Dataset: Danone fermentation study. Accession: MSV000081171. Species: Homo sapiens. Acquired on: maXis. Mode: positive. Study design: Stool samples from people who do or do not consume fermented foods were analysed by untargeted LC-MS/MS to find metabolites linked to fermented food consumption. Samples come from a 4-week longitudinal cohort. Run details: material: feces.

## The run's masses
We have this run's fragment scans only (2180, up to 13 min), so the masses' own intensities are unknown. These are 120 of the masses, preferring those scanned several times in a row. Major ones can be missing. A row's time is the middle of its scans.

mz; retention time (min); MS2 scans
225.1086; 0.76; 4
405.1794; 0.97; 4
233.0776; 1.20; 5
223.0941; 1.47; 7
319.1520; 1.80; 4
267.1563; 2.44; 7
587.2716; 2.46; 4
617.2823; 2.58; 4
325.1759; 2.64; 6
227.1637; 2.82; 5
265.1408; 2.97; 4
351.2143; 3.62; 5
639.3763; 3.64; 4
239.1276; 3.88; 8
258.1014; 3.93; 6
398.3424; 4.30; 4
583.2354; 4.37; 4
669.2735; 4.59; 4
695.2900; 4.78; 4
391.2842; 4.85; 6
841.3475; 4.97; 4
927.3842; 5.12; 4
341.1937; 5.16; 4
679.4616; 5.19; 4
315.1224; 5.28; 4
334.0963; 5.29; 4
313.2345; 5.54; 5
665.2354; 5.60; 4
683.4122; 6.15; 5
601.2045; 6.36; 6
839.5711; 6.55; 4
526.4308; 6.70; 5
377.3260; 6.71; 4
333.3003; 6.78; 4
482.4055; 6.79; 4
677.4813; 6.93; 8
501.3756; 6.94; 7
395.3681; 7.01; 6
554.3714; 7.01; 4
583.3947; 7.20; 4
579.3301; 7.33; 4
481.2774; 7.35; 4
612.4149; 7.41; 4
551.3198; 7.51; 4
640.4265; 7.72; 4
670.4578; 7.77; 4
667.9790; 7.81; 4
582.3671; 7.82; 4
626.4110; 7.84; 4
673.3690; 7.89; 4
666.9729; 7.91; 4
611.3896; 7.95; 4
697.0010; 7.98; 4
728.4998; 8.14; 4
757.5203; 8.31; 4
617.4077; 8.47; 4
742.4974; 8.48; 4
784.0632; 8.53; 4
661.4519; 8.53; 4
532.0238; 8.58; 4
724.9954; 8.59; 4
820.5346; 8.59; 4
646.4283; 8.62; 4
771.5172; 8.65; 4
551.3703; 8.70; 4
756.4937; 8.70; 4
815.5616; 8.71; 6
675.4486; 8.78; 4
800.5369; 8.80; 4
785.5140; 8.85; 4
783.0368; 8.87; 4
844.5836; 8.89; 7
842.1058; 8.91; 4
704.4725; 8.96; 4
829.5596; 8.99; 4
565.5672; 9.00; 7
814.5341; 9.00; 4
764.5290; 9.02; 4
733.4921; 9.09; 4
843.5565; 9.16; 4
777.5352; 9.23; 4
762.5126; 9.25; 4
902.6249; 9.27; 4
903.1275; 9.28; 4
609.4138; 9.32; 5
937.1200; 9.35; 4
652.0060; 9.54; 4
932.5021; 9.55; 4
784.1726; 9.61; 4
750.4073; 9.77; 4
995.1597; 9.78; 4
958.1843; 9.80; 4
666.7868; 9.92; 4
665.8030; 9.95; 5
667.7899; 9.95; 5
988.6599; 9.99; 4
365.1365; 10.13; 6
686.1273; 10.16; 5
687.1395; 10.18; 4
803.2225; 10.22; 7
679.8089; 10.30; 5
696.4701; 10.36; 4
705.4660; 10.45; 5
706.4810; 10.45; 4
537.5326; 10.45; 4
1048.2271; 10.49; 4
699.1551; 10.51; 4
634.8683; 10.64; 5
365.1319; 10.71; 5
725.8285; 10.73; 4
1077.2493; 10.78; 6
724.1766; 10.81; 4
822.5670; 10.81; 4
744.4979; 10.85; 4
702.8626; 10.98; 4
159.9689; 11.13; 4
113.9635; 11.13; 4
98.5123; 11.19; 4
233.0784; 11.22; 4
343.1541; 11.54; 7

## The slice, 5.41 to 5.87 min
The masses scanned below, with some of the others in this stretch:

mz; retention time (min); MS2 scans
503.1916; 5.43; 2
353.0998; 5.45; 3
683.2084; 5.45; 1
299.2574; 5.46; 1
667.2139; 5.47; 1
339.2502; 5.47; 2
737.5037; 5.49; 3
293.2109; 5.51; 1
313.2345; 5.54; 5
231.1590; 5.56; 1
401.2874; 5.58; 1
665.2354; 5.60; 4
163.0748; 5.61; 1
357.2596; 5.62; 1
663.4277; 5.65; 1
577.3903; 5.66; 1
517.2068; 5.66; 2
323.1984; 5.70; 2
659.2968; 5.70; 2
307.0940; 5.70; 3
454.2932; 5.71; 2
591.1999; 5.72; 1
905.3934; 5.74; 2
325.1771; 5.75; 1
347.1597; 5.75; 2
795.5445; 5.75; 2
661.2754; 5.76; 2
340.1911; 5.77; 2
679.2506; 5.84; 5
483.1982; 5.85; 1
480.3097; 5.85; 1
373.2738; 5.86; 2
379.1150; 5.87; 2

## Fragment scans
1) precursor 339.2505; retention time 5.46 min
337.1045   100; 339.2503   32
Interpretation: Best ion formula, uncertain: C18H36NaO4+. Much of the strong signal is not assigned to this ion.

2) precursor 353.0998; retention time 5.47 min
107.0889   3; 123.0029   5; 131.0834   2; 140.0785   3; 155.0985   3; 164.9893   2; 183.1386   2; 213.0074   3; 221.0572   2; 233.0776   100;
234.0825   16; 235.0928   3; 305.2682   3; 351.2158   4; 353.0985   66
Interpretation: Best ion formula, uncertain: C18H18NaO6+. This scan alone may not settle the call. Confidence 0.81.
Fragment ions:
  233.0776: C11H14NaO4+
  353.0985: C18H18NaO6+ precursor

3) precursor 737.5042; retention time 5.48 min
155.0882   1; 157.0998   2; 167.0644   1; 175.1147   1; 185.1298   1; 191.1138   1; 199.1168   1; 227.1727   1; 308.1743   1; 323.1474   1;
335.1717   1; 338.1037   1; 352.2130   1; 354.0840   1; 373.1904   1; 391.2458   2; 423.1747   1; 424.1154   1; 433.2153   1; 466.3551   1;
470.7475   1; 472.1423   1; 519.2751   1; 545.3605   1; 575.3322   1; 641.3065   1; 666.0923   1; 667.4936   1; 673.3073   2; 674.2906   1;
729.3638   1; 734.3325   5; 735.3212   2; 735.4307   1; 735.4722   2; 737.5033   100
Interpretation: Ion formula C36H74NaO13+; adduct and structure open. This ion alone may not settle the call.

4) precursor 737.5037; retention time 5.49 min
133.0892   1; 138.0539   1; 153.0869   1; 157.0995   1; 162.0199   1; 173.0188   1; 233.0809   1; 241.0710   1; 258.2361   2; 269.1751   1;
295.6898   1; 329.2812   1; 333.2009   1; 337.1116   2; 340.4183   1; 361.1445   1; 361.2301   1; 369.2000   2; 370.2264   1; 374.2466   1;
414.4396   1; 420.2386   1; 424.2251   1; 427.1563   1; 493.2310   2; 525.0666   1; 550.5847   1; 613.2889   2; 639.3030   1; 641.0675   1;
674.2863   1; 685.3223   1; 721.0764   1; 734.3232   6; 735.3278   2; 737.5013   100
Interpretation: Ion formula C36H74NaO13+; adduct and structure open. This ion alone may not settle the call.

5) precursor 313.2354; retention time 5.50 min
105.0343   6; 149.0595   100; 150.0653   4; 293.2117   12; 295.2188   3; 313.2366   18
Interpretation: Best ion formula, uncertain: C18H33O4+. This scan alone may not settle the call. Confidence 0.79.
Fragment ions:
  105.0343: C7H5O+
  149.0595: C9H9O2+

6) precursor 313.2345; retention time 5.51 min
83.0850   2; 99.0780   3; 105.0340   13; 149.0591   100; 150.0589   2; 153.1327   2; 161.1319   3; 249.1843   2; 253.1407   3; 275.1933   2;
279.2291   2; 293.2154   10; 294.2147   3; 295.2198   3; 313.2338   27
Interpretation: Ion formula C16H34NaO4+; adduct and structure open. This ion alone may not settle the call.

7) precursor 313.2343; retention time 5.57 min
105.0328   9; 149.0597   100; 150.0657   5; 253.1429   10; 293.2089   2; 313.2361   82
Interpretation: Best ion formula, uncertain: C16H34NaO4+. This ion alone may not settle the call.

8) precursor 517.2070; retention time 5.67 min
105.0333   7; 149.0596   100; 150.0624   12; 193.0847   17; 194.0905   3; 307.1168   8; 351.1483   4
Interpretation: C27H33O10+; most likely C27H32O10 as [M+H]+. No structure assigned. Confidence 0.70. Likely class: Benzene and substituted derivatives.
Fragment ions:
  105.0333: C7H5O+
  149.0596: C9H9O2+
  193.0847: C11H13O3+
  307.1168: C16H19O6+
Possible structures for C27H32O10 [M+H]+ (probability):
  0.15 O=C(CCCC(=O)OCCOCCOC(=O)c1ccccc1)OCCOCCOC(=O)c1ccccc1 (in silico)
  0.03 CC(C)(C(=O)OCCOCCOC(=O)c1ccccc1)C(=O)OCCOCCOC(=O)c1ccccc1 (in silico)
  0.82 other

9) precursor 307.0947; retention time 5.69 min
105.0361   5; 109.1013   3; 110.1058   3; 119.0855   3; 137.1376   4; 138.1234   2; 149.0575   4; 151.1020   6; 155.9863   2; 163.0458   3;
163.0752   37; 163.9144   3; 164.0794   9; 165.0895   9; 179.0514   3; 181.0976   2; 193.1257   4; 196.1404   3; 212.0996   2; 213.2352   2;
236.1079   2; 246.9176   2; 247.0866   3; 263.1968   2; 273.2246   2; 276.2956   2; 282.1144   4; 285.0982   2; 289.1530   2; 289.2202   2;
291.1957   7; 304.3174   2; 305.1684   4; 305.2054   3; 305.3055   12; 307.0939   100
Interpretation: Best ion formula, uncertain: C17H16NaO4+.

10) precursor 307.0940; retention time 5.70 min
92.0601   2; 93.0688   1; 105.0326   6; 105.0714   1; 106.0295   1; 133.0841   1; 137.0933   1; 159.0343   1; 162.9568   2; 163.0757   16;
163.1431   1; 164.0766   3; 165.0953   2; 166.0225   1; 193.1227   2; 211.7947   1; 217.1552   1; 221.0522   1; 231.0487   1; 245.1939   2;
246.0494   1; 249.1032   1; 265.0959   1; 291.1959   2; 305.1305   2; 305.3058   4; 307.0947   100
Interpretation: C17H16NaO4+; most likely C17H16O4 as [M+Na]+. No structure assigned. Confidence 0.77.
Fragment ions:
  93.0688: C7H9+
  105.0326: C7H5O+
  163.0757: C10H11O2+
  307.0947: C17H16NaO4+ precursor
Possible structures for C17H16O4 [M+Na]+ (probability):
  0.33 CC(COC(=O)c1ccccc1)OC(=O)c1ccccc1
  0.17 3-benzoyloxypropyl benzoate, O=C(OCCCOC(=O)c1ccccc1)c1ccccc1
  0.50 other

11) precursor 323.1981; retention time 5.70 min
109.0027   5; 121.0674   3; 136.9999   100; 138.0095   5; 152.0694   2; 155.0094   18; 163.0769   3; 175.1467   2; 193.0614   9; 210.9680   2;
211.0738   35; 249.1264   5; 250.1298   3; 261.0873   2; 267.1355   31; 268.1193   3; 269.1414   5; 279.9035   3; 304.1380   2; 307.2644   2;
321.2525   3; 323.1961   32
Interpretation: Likely butyl 3-dibutoxyphosphorylpropanoate, CCCCOC(=O)CCP(=O)(OCCCC)OCCCC (C15H31O5P, [M+H]+). Confidence 0.71. Likely class: Organic phosphonic acids and derivatives.
Fragment ions:
  136.9999: C3H6O4P+
  155.0094: C3H8O5P+
  193.0614: C7H14O4P+
  211.0738: C7H16O5P+
  267.1355: C11H24O5P+
  323.1961: C15H32O5P+ precursor
Possible structures for C15H31O5P [M+H]+ (probability):
  0.71 butyl 3-dibutoxyphosphorylpropanoate, CCCCOC(=O)CCP(=O)(OCCCC)OCCCC
  0.29 other

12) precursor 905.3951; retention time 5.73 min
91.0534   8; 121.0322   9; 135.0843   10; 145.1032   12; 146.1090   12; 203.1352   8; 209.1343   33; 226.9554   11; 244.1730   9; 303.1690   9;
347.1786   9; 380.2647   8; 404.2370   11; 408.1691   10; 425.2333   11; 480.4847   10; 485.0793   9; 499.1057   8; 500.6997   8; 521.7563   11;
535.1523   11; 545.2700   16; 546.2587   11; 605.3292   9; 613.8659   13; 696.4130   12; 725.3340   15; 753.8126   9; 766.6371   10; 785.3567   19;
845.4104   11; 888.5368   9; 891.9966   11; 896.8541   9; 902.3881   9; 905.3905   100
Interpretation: Neutral losses: C6H12O6 to 725.3340. Small ions: 91.0534 C7H7+. Possible markers: 91.0534 (benzyl or tropylium). No confident formula. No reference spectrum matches.

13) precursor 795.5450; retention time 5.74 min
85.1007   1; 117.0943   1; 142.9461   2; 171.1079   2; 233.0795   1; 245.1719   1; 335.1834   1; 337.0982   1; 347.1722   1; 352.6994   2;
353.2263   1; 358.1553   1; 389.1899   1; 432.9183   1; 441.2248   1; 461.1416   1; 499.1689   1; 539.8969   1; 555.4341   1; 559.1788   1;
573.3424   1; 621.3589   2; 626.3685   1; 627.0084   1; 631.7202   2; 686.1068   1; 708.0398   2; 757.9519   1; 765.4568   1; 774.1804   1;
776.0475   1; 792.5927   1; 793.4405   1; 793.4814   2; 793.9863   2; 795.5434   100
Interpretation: Best ion formula, uncertain: C39H80NaO14+. This ion alone may not settle the call.

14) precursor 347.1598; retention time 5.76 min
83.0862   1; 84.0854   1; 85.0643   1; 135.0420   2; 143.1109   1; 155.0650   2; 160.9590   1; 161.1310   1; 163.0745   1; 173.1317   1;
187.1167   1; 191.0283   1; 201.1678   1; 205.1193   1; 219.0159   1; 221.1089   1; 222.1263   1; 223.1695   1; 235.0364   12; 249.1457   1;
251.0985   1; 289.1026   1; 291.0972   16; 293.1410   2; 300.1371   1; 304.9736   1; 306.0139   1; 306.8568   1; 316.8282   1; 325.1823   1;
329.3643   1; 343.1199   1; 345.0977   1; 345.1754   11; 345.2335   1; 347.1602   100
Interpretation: Best ion formula, uncertain: C14H29NaO6P+. This scan alone may not settle the call.

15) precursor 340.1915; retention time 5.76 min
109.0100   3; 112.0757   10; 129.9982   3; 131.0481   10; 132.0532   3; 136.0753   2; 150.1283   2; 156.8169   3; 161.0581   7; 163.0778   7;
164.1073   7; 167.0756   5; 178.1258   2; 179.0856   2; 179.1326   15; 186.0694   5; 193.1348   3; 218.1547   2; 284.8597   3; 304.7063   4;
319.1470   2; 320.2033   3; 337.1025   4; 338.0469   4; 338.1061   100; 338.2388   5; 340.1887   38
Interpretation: Best ion formula, uncertain: C21H26NO3+. This scan alone may not settle the call. Much of the strong signal is not assigned to this ion.

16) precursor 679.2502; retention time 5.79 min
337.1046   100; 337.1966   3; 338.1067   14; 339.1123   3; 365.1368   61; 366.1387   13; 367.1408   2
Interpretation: Best ion formula, uncertain: C38H40NaO10+. This ion alone may not settle the call. Confidence 0.60.
Fragment ions:
  337.1046: C18H18NaO5+

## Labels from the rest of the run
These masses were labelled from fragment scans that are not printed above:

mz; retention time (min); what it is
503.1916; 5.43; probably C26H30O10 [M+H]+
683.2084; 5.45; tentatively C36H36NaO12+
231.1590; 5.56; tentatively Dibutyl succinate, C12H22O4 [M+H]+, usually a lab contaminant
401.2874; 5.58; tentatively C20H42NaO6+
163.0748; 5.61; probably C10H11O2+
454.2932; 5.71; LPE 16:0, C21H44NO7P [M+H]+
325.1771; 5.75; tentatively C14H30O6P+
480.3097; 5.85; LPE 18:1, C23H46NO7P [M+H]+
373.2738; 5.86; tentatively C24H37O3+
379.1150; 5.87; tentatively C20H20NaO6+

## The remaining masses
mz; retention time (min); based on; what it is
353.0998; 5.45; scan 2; tentatively C18H18NaO6+
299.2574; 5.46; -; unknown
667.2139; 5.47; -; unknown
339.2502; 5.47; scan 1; tentatively C18H36NaO4+ (the spectrum may be mixed)
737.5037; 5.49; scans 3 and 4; probably C36H74NaO13+
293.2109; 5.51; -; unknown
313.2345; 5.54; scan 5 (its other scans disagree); tentatively C18H33O4+
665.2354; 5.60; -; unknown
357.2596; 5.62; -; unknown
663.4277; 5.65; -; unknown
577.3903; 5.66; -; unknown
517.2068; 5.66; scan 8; probably C27H32O10 [M+H]+
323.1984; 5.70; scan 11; likely butyl 3-dibutoxyphosphorylpropanoate, C15H31O5P [M+H]+, usually a lab contaminant
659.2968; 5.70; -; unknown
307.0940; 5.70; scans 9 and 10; probably C17H16O4 [M+Na]+
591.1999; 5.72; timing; probably [2M+Na]+ of the molecule that gives 307.0940 (C17H16O4)
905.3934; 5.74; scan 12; unknown
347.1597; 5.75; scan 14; tentatively C14H29NaO6P+
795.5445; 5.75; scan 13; tentatively C39H80NaO14+
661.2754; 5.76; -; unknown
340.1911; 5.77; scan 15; tentatively C21H26NO3+ (the spectrum may be mixed)
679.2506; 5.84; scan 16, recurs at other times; tentatively C38H40NaO10+ (perhaps background, or a peak's tail)
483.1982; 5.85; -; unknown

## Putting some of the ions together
- At 5.70 min, 2 masses probably come from one molecule, C17H16O4: 307.0940 [M+Na]+ and 591.1999 [2M+Na]+.